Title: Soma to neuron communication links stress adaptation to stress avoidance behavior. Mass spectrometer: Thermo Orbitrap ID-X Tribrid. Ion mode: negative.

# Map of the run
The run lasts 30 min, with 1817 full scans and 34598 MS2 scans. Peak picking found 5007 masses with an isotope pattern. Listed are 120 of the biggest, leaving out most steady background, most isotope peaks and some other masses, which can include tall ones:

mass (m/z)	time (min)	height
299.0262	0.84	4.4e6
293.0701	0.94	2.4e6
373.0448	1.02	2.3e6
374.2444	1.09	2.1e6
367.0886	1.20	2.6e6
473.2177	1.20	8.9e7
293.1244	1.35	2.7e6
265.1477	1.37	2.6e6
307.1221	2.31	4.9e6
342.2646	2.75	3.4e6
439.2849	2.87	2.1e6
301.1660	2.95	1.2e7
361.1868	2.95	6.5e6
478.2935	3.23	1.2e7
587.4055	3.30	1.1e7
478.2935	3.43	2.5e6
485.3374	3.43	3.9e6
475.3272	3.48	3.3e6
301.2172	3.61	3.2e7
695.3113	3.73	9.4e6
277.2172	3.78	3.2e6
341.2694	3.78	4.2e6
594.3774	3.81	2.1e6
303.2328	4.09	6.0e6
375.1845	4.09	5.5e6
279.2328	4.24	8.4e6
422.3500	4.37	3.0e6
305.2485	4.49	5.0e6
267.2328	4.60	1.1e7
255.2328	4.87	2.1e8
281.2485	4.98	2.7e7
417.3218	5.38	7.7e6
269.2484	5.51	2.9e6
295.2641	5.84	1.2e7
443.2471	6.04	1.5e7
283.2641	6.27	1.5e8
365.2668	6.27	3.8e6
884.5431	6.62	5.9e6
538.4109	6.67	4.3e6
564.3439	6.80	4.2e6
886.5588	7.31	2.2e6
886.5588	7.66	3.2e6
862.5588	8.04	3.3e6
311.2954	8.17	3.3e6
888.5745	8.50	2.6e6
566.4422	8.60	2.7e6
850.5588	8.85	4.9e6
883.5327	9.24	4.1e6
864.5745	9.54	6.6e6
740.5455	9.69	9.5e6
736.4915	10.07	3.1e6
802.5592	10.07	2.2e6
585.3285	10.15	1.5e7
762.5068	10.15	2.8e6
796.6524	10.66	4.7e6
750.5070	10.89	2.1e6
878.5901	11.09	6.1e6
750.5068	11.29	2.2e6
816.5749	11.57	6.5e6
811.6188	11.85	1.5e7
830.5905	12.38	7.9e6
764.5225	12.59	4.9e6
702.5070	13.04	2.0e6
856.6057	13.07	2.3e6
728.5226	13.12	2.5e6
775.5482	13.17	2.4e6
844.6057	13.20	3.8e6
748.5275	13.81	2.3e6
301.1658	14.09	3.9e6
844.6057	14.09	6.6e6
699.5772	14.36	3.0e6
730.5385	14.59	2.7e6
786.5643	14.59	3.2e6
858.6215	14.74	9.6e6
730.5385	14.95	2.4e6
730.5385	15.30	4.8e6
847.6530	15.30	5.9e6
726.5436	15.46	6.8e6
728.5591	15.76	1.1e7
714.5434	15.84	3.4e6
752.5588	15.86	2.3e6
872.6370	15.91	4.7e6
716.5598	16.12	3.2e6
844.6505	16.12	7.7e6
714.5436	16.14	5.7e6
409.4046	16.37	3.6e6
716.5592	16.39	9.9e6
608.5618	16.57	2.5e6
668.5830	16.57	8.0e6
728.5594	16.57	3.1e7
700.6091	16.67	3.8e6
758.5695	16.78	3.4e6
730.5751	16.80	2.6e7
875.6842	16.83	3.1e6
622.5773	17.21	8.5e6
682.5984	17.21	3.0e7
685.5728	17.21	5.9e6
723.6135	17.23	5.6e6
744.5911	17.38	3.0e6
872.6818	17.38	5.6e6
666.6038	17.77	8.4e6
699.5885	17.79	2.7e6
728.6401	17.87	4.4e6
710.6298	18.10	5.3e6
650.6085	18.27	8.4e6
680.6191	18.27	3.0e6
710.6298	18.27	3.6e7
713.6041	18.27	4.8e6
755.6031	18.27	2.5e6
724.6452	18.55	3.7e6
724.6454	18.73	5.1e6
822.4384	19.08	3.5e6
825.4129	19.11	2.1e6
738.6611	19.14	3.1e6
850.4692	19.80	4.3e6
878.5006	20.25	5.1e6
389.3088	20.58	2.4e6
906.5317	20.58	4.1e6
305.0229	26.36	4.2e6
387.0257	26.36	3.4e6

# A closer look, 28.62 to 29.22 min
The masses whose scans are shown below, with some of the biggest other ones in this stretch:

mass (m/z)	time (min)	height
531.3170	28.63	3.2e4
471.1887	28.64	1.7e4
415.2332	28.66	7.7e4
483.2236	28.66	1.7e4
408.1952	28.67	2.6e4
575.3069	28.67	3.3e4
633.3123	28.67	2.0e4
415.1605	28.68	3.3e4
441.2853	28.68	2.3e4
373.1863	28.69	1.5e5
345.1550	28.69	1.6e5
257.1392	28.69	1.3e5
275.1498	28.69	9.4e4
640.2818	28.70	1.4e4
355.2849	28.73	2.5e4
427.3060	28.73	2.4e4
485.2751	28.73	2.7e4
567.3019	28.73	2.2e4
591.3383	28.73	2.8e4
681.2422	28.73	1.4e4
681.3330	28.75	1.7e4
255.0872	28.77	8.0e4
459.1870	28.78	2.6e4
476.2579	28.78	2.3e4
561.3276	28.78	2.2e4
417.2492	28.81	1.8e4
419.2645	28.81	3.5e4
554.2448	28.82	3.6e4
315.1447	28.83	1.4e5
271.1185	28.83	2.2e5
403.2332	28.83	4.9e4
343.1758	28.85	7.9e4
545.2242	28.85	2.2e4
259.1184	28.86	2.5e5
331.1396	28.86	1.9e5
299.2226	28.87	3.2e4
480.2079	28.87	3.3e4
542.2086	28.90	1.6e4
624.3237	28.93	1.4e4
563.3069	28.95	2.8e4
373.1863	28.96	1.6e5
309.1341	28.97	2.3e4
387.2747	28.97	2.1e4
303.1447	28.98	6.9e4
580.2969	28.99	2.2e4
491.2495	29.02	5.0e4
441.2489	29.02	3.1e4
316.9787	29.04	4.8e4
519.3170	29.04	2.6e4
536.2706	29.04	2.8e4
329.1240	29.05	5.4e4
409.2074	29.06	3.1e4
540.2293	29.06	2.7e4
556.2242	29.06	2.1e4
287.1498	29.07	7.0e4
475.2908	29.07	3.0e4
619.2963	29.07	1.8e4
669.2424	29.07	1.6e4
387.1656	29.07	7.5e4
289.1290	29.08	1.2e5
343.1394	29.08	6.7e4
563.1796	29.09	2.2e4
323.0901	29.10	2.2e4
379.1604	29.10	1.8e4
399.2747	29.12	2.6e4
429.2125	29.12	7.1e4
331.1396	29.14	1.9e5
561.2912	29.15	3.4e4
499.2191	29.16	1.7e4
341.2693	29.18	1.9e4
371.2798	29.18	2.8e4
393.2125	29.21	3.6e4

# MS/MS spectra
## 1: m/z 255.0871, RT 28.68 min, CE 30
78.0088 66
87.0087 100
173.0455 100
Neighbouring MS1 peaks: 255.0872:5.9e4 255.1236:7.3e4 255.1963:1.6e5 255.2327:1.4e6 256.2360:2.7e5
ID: Composition C12H15O6-; not identified further. Estimated probability 0.94.
Fragment ions:
- 87.0087 C3H3O3-
- 173.0455 C7H9O5- (C5H6O lost)

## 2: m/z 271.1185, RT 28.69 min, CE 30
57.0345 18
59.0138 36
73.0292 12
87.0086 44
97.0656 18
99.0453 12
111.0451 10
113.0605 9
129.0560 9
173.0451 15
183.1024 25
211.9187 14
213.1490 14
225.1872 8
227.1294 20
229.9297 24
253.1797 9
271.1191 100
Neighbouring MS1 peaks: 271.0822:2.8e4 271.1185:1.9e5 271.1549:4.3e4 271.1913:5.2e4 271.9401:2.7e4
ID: Composition C13H19O6-; not identified further. Estimated probability 0.98.
Fragment ions:
- 57.0345 C3H5O-
- 59.0138 C2H3O2-
- 73.0292 C3H5O2-
- 87.0086 C3H3O3-
- 97.0656 C6H9O-
- 99.0453 C5H7O2-
- 111.0451 C6H7O2-
- 113.0605 C6H9O2-
- 129.0560 C6H9O3-
- 173.0451 C7H9O5- (C6H10O lost)
- 183.1024 C10H15O3- (C3H4O3 lost)
- 227.1294 C12H19O4- (CO2 lost)
- 271.1191 C13H19O6- precursor

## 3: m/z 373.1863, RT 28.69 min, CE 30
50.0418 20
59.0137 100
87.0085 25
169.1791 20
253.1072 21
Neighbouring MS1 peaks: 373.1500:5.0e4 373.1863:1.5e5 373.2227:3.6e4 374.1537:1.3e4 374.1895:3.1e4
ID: Composition C18H29O8-; not identified further. Estimated probability 0.93.
Fragment ions:
- 59.0137 C2H3O2-
- 87.0085 C3H3O3-
- 253.1072 C13H17O5-

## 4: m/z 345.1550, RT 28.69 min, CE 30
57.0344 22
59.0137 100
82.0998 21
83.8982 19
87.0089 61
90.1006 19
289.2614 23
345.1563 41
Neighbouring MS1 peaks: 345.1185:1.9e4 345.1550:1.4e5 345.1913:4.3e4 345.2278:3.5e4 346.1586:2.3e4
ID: Composition C16H25O8-; not identified further. Estimated probability 0.97.
Fragment ions:
- 57.0344 C3H5O-
- 59.0137 C2H3O2-
- 87.0089 C3H3O3-
- 345.1563 C16H25O8- precursor

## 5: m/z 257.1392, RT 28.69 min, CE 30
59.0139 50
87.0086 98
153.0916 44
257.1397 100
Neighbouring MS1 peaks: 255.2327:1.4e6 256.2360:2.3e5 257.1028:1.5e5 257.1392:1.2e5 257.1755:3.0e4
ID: Composition C13H21O5-; not identified further. Estimated probability 0.97.
Fragment ions:
- 59.0139 C2H3O2-
- 87.0086 C3H3O3-
- 153.0916 C9H13O2-
- 257.1397 C13H21O5- precursor

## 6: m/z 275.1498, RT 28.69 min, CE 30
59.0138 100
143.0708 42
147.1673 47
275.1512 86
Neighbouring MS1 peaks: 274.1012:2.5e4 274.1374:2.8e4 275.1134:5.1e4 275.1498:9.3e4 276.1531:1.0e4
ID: Composition C13H23O6-; not identified further. Estimated probability 0.93.
Fragment ions:
- 59.0138 C2H3O2-
- 143.0708 C7H11O3-
- 275.1512 C13H23O6- precursor

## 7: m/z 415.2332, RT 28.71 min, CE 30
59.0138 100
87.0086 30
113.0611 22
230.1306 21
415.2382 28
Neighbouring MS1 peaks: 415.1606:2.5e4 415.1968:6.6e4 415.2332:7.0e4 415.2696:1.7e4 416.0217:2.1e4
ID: Composition C21H35O8-; not identified further. Estimated probability 0.91.
Fragment ions:
- 59.0138 C2H3O2-
- 87.0086 C3H3O3-
- 113.0611 C6H9O2-
- 415.2382 C21H35O8- precursor

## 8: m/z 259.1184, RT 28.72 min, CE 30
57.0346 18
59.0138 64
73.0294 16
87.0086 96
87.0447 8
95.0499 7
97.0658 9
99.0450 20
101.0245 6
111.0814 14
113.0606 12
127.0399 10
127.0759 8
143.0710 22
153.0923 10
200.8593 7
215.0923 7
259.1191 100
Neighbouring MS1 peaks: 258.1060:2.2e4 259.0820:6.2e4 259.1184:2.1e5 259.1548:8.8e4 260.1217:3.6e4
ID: Composition C12H19O6-; not identified further. Estimated probability 1.00.
Fragment ions:
- 57.0346 C3H5O-
- 59.0138 C2H3O2-
- 73.0294 C3H5O2-
- 87.0086 C3H3O3-
- 87.0447 C4H7O2-
- 95.0499 C6H7O-
- 97.0658 C6H9O-
- 99.0450 C5H7O2-
- 101.0245 C4H5O3-
- 111.0814 C7H11O-
- 113.0606 C6H9O2-
- 127.0399 C6H7O3-
- 127.0759 C7H11O2-
- 143.0710 C7H11O3-
- 153.0923 C9H13O2-
- 215.0923 C10H15O5- (C2H4O lost)
- 259.1191 C12H19O6- precursor

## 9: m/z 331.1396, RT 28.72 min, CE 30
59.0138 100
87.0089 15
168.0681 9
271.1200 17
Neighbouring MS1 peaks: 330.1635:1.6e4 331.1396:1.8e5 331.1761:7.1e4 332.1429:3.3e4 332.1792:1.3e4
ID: Composition C15H23O8-; not identified further. Estimated probability 0.99.
Fragment ions:
- 59.0138 C2H3O2-
- 87.0089 C3H3O3-

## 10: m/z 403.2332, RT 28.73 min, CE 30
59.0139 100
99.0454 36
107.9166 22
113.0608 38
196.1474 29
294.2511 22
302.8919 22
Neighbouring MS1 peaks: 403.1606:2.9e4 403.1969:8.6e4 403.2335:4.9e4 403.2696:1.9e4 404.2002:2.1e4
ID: Composition C20H35O8-; not identified further. Estimated probability 0.99.
Fragment ions:
- 59.0139 C2H3O2-
- 99.0454 C5H7O2-
- 113.0608 C6H9O2-

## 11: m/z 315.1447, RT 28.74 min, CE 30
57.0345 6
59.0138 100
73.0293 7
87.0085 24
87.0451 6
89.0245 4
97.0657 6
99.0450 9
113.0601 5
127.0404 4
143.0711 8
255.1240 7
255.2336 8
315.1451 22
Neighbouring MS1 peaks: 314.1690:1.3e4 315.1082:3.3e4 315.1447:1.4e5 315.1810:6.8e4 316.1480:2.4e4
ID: Ion formula probably C15H23O7-. Estimated probability 0.69.
Fragment ions:
- 57.0345 C3H5O-
- 59.0138 C2H3O2-
- 73.0293 C3H5O2-
- 87.0085 C3H3O3-
- 87.0451 C4H7O2-
- 89.0245 C3H5O3-
- 97.0657 C6H9O-
- 99.0450 C5H7O2-
- 113.0601 C6H9O2-
- 127.0404 C6H7O3-
- 143.0711 C7H11O3-
- 255.1240 C13H19O5- (C2H4O2 lost)
- 315.1451 C15H23O7- precursor

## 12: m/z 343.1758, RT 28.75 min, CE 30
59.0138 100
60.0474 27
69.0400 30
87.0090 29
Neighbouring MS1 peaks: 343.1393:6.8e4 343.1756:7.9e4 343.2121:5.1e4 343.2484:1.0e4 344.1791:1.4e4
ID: Composition C17H27O7-; not identified further. Estimated probability 0.95.
Fragment ions:
- 59.0138 C2H3O2-
- 87.0090 C3H3O3-

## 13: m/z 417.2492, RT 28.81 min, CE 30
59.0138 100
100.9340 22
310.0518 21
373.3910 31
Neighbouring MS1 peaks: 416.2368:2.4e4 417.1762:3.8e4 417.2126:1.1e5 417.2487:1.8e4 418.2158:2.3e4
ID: Ion formula probably C21H37O8-. Another ion of the same compound would help confirm this. Estimated probability 0.58. The spectrum may be mixed.
Fragment ions:
- 59.0138 C2H3O2-

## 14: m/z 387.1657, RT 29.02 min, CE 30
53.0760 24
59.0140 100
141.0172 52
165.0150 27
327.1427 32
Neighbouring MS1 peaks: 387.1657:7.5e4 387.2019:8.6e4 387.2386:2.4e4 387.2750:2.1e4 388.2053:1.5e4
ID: Ion formula probably C18H27O9-. The spectrum may be mixed.

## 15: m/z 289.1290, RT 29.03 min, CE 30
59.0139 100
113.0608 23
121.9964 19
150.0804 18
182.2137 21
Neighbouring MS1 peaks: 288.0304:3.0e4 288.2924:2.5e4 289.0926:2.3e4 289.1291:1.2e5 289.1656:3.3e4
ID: Ion formula probably C13H21O7-. Estimated probability 0.72.
Fragment ions:
- 59.0139 C2H3O2-
- 113.0608 C6H9O2-

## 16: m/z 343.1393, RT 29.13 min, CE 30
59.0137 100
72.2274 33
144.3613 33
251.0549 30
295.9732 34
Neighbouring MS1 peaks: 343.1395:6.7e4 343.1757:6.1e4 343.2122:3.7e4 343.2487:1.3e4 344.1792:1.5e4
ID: Ion formula probably C16H23O8-. Much of the strong signal is not assigned to this ion. The spectrum may be mixed.

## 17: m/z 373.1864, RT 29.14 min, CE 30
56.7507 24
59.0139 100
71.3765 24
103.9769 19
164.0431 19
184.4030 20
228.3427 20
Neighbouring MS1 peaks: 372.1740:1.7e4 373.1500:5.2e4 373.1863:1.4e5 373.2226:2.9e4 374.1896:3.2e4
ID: Ion formula probably C18H29O8-. Much of the strong signal is not assigned to this ion.

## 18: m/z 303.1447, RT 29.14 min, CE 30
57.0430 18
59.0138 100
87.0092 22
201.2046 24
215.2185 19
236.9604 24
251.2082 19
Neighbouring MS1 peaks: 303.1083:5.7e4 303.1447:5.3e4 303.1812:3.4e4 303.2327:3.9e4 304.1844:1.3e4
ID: Ion formula probably C14H23O7-. This scan alone may not settle the call. Estimated probability 0.86. The spectrum may be mixed.
Fragment ions:
- 59.0138 C2H3O2-
- 87.0092 C3H3O3-

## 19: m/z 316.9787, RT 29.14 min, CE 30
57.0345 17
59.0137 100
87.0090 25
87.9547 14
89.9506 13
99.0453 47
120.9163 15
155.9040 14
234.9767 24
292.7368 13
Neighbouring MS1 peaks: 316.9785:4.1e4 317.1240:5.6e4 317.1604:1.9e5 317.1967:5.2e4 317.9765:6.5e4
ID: Probably not a sample metabolite as such: salt cluster ion, C2H11O9Na6-. Estimated probability 0.93. The spectrum may be mixed.

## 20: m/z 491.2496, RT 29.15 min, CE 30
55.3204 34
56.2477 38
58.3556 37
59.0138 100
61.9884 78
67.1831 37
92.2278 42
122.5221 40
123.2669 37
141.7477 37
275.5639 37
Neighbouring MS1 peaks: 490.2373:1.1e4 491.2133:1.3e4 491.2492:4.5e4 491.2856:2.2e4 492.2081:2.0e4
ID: Ion formula probably C23H39O11-. Another ion of the same compound would help confirm this. Much of the strong signal is not assigned to this ion.

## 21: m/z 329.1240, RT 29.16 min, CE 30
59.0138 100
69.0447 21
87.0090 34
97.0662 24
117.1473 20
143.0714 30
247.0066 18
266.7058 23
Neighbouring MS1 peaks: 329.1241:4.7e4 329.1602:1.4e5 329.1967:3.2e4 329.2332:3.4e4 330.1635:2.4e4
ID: Ion formula probably C15H21O8-. This scan alone may not settle the call. Estimated probability 0.88. The spectrum may be mixed.
Fragment ions:
- 59.0138 C2H3O2-
- 87.0090 C3H3O3-
- 97.0662 C6H9O-
- 143.0714 C7H11O3-

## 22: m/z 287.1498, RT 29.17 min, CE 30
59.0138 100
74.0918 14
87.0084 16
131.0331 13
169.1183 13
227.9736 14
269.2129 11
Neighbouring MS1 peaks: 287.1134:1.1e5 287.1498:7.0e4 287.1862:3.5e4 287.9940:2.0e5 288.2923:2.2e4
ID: Composition C14H23O6-; not identified further. This scan alone may not settle the call. Estimated probability 0.97. The spectrum may be mixed.
Fragment ions:
- 59.0138 C2H3O2-
- 87.0084 C3H3O3-

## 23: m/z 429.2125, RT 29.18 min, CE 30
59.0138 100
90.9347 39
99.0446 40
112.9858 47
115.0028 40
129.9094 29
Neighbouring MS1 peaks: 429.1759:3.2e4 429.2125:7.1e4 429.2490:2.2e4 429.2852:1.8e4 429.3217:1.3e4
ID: Ion formula probably C21H33O9-. This scan alone may not settle the call. Estimated probability 0.84. The spectrum may be mixed.
Fragment ions:
- 59.0138 C2H3O2-
- 99.0446 C5H7O2-
- 115.0028 C4H3O4-

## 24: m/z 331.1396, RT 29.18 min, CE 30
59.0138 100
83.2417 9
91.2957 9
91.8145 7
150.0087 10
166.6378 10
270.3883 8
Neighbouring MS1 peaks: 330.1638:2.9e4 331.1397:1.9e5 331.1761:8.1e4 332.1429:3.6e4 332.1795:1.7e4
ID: Composition C15H23O8-; not identified further. This scan alone may not settle the call. Estimated probability 0.95.
Fragment ions:
- 59.0138 C2H3O2-

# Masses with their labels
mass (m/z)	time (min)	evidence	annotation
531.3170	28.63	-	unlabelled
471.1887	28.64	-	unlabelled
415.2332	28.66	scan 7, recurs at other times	C21H35O8- (perhaps background, or a peak's tail)
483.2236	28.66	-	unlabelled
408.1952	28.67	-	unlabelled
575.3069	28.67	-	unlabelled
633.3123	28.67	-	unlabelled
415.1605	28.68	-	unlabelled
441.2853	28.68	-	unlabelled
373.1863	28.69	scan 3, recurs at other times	C18H29O8- (perhaps background, or a peak's tail)
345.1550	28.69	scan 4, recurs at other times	C16H25O8- (perhaps background, or a peak's tail)
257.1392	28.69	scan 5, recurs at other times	C13H21O5- (perhaps background, or a peak's tail)
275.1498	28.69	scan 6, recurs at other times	C13H23O6- (perhaps background, or a peak's tail)
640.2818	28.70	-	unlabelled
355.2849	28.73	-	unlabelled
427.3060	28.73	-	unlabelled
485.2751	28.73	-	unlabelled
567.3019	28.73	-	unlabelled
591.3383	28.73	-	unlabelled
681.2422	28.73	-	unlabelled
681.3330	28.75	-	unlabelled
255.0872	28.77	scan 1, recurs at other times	C12H15O6- (perhaps background, or a peak's tail)
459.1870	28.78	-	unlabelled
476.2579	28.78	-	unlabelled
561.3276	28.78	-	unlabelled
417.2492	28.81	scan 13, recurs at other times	tentatively C21H37O8- (the spectrum may be mixed) (perhaps background, or a peak's tail)
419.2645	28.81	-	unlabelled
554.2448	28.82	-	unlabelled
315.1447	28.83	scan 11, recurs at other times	tentatively C15H23O7- (perhaps background, or a peak's tail)
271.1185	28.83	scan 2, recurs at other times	C13H19O6- (perhaps background, or a peak's tail)
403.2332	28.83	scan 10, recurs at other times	C20H35O8- (perhaps background, or a peak's tail)
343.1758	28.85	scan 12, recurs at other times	C17H27O7- (perhaps background, or a peak's tail)
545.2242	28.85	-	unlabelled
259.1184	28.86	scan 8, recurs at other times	C12H19O6- (perhaps background, or a peak's tail)
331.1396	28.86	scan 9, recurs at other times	C15H23O8- (perhaps background, or a peak's tail)
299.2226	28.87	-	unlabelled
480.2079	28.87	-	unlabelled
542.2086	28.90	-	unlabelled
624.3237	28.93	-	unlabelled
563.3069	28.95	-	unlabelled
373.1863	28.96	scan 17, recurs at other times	tentatively C18H29O8- (the spectrum may be mixed) (perhaps background, or a peak's tail)
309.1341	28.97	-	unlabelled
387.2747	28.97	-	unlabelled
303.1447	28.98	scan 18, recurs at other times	tentatively C14H23O7- (the spectrum may be mixed) (perhaps background, or a peak's tail)
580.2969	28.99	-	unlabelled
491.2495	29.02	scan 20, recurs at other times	tentatively C23H39O11- (the spectrum may be mixed) (perhaps background, or a peak's tail)
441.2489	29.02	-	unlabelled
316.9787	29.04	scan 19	probably a salt cluster ion
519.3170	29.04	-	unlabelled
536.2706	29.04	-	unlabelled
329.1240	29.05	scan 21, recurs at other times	tentatively C15H21O8- (the spectrum may be mixed) (perhaps background, or a peak's tail)
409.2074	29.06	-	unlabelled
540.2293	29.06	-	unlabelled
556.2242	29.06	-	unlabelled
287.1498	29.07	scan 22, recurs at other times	probably C14H23O6- (the spectrum may be mixed) (perhaps background, or a peak's tail)
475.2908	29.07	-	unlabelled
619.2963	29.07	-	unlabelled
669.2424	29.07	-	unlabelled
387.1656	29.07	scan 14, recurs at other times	tentatively C18H27O9- (the spectrum may be mixed) (perhaps background, or a peak's tail)
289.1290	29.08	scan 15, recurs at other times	tentatively C13H21O7- (perhaps background, or a peak's tail)
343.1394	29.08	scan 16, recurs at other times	tentatively C16H23O8- (the spectrum may be mixed) (perhaps background, or a peak's tail)
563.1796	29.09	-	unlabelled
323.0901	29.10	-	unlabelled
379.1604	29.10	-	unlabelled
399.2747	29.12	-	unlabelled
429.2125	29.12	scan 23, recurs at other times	tentatively C21H33O9- (the spectrum may be mixed) (perhaps background, or a peak's tail)
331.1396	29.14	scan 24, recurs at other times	probably C15H23O8- (perhaps background, or a peak's tail)
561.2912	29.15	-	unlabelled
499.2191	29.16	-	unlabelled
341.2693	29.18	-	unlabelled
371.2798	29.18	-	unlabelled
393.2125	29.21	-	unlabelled